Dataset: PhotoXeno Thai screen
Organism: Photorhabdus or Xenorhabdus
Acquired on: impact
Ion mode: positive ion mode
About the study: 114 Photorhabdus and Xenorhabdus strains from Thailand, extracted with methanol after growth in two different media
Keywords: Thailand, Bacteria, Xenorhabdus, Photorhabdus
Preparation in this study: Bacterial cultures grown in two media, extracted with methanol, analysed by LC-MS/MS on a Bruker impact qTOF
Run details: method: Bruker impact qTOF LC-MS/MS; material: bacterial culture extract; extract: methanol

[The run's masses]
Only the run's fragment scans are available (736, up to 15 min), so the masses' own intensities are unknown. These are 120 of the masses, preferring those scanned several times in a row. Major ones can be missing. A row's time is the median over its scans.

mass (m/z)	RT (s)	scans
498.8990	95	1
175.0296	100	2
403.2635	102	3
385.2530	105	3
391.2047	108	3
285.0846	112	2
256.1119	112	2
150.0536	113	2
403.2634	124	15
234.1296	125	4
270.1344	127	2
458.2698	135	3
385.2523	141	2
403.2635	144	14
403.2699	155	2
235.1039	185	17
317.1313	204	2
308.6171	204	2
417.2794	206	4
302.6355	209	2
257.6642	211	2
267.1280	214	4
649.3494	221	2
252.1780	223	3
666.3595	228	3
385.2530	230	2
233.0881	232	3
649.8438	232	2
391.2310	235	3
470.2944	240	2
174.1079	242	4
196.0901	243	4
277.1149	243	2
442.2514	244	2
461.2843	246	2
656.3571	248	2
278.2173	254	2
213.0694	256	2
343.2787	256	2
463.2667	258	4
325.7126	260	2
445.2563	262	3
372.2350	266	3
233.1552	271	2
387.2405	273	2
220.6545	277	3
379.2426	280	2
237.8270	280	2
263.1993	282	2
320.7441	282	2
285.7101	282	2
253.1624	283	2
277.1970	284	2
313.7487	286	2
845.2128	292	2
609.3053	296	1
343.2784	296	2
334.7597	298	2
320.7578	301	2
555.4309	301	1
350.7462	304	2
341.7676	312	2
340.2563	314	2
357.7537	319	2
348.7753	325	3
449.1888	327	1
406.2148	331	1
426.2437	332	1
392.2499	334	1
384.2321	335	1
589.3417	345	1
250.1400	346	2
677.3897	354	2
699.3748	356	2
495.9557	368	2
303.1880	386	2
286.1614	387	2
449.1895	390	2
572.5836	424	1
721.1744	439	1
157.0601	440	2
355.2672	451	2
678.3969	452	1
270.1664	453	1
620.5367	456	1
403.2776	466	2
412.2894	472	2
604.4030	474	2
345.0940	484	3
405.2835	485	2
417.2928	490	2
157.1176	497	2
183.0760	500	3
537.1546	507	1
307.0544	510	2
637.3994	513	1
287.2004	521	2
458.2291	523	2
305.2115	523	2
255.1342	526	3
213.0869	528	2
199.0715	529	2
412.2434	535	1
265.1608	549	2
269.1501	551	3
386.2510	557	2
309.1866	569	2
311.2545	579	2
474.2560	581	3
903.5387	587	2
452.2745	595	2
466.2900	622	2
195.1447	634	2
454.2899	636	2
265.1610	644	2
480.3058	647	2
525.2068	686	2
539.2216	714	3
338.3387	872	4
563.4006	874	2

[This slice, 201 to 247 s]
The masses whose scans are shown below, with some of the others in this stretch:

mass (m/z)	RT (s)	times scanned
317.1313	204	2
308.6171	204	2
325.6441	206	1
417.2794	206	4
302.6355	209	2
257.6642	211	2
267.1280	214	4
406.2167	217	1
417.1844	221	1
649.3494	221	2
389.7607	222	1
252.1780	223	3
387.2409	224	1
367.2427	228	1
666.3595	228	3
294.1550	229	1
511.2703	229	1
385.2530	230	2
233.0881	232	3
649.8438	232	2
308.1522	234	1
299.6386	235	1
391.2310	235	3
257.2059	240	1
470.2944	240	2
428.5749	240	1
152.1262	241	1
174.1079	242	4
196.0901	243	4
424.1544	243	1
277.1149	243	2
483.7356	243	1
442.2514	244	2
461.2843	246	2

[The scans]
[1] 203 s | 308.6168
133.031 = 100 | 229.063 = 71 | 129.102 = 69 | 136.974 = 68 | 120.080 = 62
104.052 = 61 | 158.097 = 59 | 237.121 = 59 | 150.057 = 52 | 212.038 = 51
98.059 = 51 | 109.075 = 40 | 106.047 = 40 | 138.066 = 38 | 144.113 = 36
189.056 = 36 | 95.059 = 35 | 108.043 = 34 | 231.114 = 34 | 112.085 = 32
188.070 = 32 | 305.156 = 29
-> No confident match or formula.

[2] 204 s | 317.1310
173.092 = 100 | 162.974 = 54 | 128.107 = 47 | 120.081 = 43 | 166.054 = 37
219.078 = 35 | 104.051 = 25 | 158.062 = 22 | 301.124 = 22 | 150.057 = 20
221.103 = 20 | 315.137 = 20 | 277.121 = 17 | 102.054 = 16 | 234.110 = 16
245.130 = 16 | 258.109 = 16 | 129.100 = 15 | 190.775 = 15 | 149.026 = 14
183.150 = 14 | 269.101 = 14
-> By mass alone: 102.054 C4H8NO2+.

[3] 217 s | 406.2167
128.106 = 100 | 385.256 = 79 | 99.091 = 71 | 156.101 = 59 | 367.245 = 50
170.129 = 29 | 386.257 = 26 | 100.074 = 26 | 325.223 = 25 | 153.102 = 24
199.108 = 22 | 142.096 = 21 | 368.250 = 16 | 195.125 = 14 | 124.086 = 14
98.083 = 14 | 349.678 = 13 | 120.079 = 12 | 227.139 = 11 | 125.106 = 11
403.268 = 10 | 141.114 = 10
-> By mass alone: 99.091 C5H11N2+.

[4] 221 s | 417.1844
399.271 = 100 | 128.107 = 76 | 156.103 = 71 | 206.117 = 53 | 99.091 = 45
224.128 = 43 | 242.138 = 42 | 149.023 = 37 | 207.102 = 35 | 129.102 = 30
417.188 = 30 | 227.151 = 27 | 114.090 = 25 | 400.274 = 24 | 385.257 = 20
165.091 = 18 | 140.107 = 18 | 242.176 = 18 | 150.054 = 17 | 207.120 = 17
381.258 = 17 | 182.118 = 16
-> Ion formula probably C18H29N2O9+. A better scan would help confirm this. Estimated probability 0.75.
Peak formulas, by exact mass: 417.188 = C18H29N2O9+ (precursor) | 242.138 = C12H20NO4+ (loss of C6H9NO5) | 227.151 = C15H19N2+ | 224.128 = C12H18NO3+ (loss of C6H11NO6) | 207.102 = C12H15O3+ | 206.117 = C12H16NO2+ | 182.118 = C10H16NO2+ | 165.091 = C10H13O2+ | 150.054 = C8H8NO2+ | 149.023 = C8H5O3+ | 140.107 = C8H14NO+ | 129.102 = C6H13N2O+ | 128.107 = C7H14NO+ | 114.090 = C6H12NO+ | 99.091 = C5H11N2+

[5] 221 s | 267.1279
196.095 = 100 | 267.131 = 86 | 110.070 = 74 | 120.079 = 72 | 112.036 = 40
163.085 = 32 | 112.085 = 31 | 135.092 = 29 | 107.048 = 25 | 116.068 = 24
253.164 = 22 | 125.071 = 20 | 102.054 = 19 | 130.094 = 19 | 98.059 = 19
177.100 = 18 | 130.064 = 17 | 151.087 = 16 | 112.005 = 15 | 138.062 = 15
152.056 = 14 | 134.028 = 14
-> By mass alone: 116.068 C5H10NO2+, 102.054 C4H8NO2+.

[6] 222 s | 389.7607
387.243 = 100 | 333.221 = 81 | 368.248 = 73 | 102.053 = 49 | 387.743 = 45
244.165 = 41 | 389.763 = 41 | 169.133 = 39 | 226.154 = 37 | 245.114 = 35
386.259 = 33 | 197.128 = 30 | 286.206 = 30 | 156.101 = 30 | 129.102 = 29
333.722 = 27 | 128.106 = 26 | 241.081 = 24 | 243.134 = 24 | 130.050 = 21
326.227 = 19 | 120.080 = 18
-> By mass alone: 102.053 C4H8NO2+.

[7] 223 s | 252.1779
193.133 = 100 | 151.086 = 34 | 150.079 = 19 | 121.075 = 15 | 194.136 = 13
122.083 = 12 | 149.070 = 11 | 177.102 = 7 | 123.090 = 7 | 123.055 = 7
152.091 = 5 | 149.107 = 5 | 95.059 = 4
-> No confident match or formula.

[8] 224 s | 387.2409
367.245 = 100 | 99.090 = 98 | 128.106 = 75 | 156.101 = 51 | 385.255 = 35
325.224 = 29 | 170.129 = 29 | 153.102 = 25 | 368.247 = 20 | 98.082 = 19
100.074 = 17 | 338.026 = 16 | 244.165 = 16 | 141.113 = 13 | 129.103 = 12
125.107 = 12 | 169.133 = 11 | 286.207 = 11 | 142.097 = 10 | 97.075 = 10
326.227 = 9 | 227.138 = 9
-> By mass alone: 99.090 C5H11N2+.

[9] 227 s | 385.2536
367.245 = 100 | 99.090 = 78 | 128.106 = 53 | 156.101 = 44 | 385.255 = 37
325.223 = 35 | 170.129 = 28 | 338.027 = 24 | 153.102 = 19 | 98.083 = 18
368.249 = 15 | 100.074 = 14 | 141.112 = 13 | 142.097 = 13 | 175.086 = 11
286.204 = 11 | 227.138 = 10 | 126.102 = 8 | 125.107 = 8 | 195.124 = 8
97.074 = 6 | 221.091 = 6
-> Ion C17H33N6O4+, likely [M+H]+ of C17H32N6O4; structure open. Estimated probability 0.96. Likely class: Carboxylic acids and derivatives.
Peak formulas, by exact mass: 385.255 = C17H33N6O4+ (precursor) | 367.245 = C17H31N6O3+ (loss of H2O) | 325.223 = C16H29N4O3+ (loss of CH4N2O) | 227.138 = C11H19N2O3+ (loss of C6H14N4O) | 175.086 = C10H11N2O+ | 156.101 = C8H14NO2+ | 153.102 = C8H13N2O+ | 142.097 = C6H12N3O+ | 141.112 = C6H13N4+ | 128.106 = C7H14NO+ | 126.102 = C6H12N3+ | 125.107 = C7H13N2+ | 100.074 = C5H10NO+ | 99.090 = C5H11N2+ | 97.074 = C5H9N2+

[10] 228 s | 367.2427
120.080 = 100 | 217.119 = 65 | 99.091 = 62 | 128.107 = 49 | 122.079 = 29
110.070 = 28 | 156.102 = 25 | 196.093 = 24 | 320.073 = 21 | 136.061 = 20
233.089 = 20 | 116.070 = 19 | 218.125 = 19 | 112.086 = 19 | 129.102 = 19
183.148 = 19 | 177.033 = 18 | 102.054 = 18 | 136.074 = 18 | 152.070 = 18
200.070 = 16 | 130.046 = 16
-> Ion formula C17H31N6O3+; adduct and structure open. Another ion of the same compound would help confirm this. Estimated probability 0.95.
Peak formulas, by exact mass: 200.070 = C12H10NO2+ | 183.148 = C10H19N2O+ (loss of C7H12N4O2) | 156.102 = C8H14NO2+ | 152.070 = C8H10NO2+ | 136.074 = C8H10NO+ | 136.061 = C5H6N5+ | 129.102 = C6H13N2O+ | 128.107 = C7H14NO+ | 120.080 = C8H10N+ | 116.070 = C5H10NO2+ | 112.086 = C5H10N3+ | 110.070 = C5H8N3+ | 102.054 = C4H8NO2+ | 99.091 = C5H11N2+

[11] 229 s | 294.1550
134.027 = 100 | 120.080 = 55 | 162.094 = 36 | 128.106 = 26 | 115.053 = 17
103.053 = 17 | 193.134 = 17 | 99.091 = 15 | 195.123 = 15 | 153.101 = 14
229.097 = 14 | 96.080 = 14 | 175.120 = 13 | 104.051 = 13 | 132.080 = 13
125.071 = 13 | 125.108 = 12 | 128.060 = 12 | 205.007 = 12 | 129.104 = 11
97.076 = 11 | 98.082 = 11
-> By mass alone: 125.108 C7H13N2+, 99.091 C5H11N2+.

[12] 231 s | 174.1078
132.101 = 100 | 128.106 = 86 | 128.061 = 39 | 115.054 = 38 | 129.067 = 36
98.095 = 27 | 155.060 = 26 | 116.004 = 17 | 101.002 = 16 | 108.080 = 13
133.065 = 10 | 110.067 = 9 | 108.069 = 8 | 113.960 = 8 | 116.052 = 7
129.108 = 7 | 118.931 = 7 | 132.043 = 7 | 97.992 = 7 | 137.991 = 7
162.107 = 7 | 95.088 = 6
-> Not annotated.

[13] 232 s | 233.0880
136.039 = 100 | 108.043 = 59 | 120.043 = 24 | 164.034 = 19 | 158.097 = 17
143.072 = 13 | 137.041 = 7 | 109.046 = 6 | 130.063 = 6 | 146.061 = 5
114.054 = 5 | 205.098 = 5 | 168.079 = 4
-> Tentative formulas, best first: C12H13N2O3+ 0.18.

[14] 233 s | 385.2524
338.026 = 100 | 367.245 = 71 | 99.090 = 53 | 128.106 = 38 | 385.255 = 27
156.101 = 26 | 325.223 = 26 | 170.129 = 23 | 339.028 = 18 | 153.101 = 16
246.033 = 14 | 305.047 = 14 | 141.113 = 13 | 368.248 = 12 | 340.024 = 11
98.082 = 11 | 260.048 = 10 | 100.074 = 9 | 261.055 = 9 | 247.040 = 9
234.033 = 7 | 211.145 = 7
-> Ion C17H33N6O4+, likely [M+H]+ of C17H32N6O4; structure open. Estimated probability 0.91. Likely class: Carboxylic acids and derivatives.
Peak formulas, by exact mass: 385.255 = C17H33N6O4+ (precursor) | 367.245 = C17H31N6O3+ (loss of H2O) | 325.223 = C16H29N4O3+ (loss of CH4N2O) | 170.129 = C8H16N3O+ | 156.101 = C8H14NO2+ | 153.101 = C8H13N2O+ | 141.113 = C6H13N4+ | 128.106 = C7H14NO+ | 100.074 = C5H10NO+ | 99.090 = C5H11N2+

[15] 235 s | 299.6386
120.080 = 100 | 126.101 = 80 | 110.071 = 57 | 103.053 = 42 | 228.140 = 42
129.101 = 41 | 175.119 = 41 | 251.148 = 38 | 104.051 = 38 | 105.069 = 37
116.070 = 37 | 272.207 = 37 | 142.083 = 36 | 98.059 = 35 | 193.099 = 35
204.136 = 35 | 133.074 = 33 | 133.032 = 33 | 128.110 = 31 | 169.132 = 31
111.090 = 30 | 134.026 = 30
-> Not annotated.

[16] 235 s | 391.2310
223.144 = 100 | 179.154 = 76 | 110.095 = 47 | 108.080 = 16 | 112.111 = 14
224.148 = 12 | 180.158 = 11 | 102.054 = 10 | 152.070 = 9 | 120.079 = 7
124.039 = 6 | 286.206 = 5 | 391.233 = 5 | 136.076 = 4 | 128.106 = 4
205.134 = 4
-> By mass alone: 112.111 C7H14N+, 102.054 C4H8NO2+. Tentative formulas, best first: C20H31N4O4+ 0.09.

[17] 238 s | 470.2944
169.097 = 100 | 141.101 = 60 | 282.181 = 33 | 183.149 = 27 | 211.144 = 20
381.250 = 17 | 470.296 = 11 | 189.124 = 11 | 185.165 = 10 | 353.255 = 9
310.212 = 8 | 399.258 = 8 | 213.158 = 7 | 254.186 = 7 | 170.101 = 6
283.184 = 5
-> Ion C22H40N5O6+, likely [M+H]+ of C22H39N5O6; structure open. Estimated probability 0.97. Likely class: Polypeptides.
Peak formulas, by exact mass: 470.296 = C22H40N5O6+ (precursor) | 399.258 = C19H35N4O5+ (loss of C3H5NO) | 353.255 = C18H33N4O3+ (loss of C4H7NO3) | 213.158 = C11H21N2O2+ | 211.144 = C11H19N2O2+ | 189.124 = C8H17N2O3+ | 185.165 = C10H21N2O+ | 183.149 = C10H19N2O+ | 169.097 = C8H13N2O2+ | 141.101 = C7H13N2O+

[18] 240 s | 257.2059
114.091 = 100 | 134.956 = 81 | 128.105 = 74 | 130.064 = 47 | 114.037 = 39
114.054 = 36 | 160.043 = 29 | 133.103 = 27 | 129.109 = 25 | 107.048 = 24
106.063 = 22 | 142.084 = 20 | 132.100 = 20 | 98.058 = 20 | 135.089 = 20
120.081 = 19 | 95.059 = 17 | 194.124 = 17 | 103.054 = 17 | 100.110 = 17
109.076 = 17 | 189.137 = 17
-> No confident match or formula.

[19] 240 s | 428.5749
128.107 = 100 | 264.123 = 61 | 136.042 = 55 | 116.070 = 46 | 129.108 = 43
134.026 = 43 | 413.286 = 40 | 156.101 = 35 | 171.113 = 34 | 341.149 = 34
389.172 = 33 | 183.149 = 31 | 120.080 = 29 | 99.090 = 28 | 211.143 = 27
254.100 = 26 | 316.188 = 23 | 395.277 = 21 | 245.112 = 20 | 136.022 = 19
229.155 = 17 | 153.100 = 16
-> By mass alone: 116.070 C5H10NO2+, 99.090 C5H11N2+.

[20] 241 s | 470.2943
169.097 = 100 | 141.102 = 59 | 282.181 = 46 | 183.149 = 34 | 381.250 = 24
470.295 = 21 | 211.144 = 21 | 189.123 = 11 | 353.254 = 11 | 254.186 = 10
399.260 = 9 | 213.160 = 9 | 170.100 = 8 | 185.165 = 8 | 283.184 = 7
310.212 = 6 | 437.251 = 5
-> Ion C22H40N5O6+, likely [M+H]+ of C22H39N5O6; structure open. Estimated probability 0.97. Likely class: Polypeptides.
Peak formulas, by exact mass: 470.295 = C22H40N5O6+ (precursor) | 399.260 = C19H35N4O5+ (loss of C3H5NO) | 381.250 = C19H33N4O4+ (loss of C3H7NO2) | 353.254 = C18H33N4O3+ (loss of C4H7NO3) | 213.160 = C11H21N2O2+ | 189.123 = C8H17N2O3+ | 185.165 = C10H21N2O+ | 183.149 = C10H19N2O+ | 169.097 = C8H13N2O2+ | 141.102 = C7H13N2O+

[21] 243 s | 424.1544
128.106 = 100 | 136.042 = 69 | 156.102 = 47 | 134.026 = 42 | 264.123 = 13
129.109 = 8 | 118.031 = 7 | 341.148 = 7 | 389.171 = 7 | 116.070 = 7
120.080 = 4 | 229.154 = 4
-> By mass alone: 116.070 C5H10NO2+. Tentative formulas, best first: C24H26NO4S+ 0.29.

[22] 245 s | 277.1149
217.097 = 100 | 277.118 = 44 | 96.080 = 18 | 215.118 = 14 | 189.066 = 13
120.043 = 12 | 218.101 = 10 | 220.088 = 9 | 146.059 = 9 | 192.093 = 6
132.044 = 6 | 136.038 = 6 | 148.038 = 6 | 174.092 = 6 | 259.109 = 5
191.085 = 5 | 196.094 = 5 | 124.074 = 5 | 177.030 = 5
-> Ion formula probably C14H17N2O4+. Estimated probability 0.57.
Peak formulas, by exact mass: 277.118 = C14H17N2O4+ (precursor) | 259.109 = C14H15N2O3+ (loss of H2O) | 217.097 = C12H13N2O2+ (loss of C2H4O2) | 215.118 = C13H15N2O+ (loss of CH2O3) | 196.094 = C10H14NO3+ (loss of C4H3NO) | 189.066 = C10H9N2O2+ (loss of C4H8O2) | 177.030 = C8H5N2O3+ (loss of C6H12O) | 174.092 = C11H12NO+ (loss of C3H5NO3) | 148.038 = C8H6NO2+ (loss of C6H11NO2) | 146.059 = C9H8NO+ (loss of C5H9NO3) | 136.038 = C7H6NO2+ (loss of C7H11NO2) | 132.044 = C8H6NO+ (loss of C6H11NO3) | 124.074 = C7H10NO+ (loss of C7H7NO3) | 120.043 = C7H6NO+ (loss of C7H11NO3) | 96.080 = C6H10N+ (loss of C8H7NO4)

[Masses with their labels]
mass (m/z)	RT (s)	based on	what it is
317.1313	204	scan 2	unassigned
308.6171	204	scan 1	unassigned
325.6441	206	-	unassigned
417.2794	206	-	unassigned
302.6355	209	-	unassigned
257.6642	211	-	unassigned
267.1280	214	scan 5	unassigned
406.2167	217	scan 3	unassigned
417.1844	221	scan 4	tentatively C18H29N2O9+
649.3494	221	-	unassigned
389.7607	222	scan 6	unassigned
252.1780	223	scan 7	unassigned
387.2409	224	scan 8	unassigned
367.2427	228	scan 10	probably C17H31N6O3+
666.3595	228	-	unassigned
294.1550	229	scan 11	unassigned
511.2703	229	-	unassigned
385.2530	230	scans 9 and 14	probably C17H32N6O4 [M+H]+
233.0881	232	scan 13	unassigned
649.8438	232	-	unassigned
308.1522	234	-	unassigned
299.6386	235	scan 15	unassigned
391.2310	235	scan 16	unassigned
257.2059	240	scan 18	unassigned
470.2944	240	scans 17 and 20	probably C22H39N5O6 [M+H]+
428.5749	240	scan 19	unassigned
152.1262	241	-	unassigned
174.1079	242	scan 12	unassigned
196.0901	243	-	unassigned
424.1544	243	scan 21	unassigned
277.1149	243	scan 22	tentatively C14H17N2O4+
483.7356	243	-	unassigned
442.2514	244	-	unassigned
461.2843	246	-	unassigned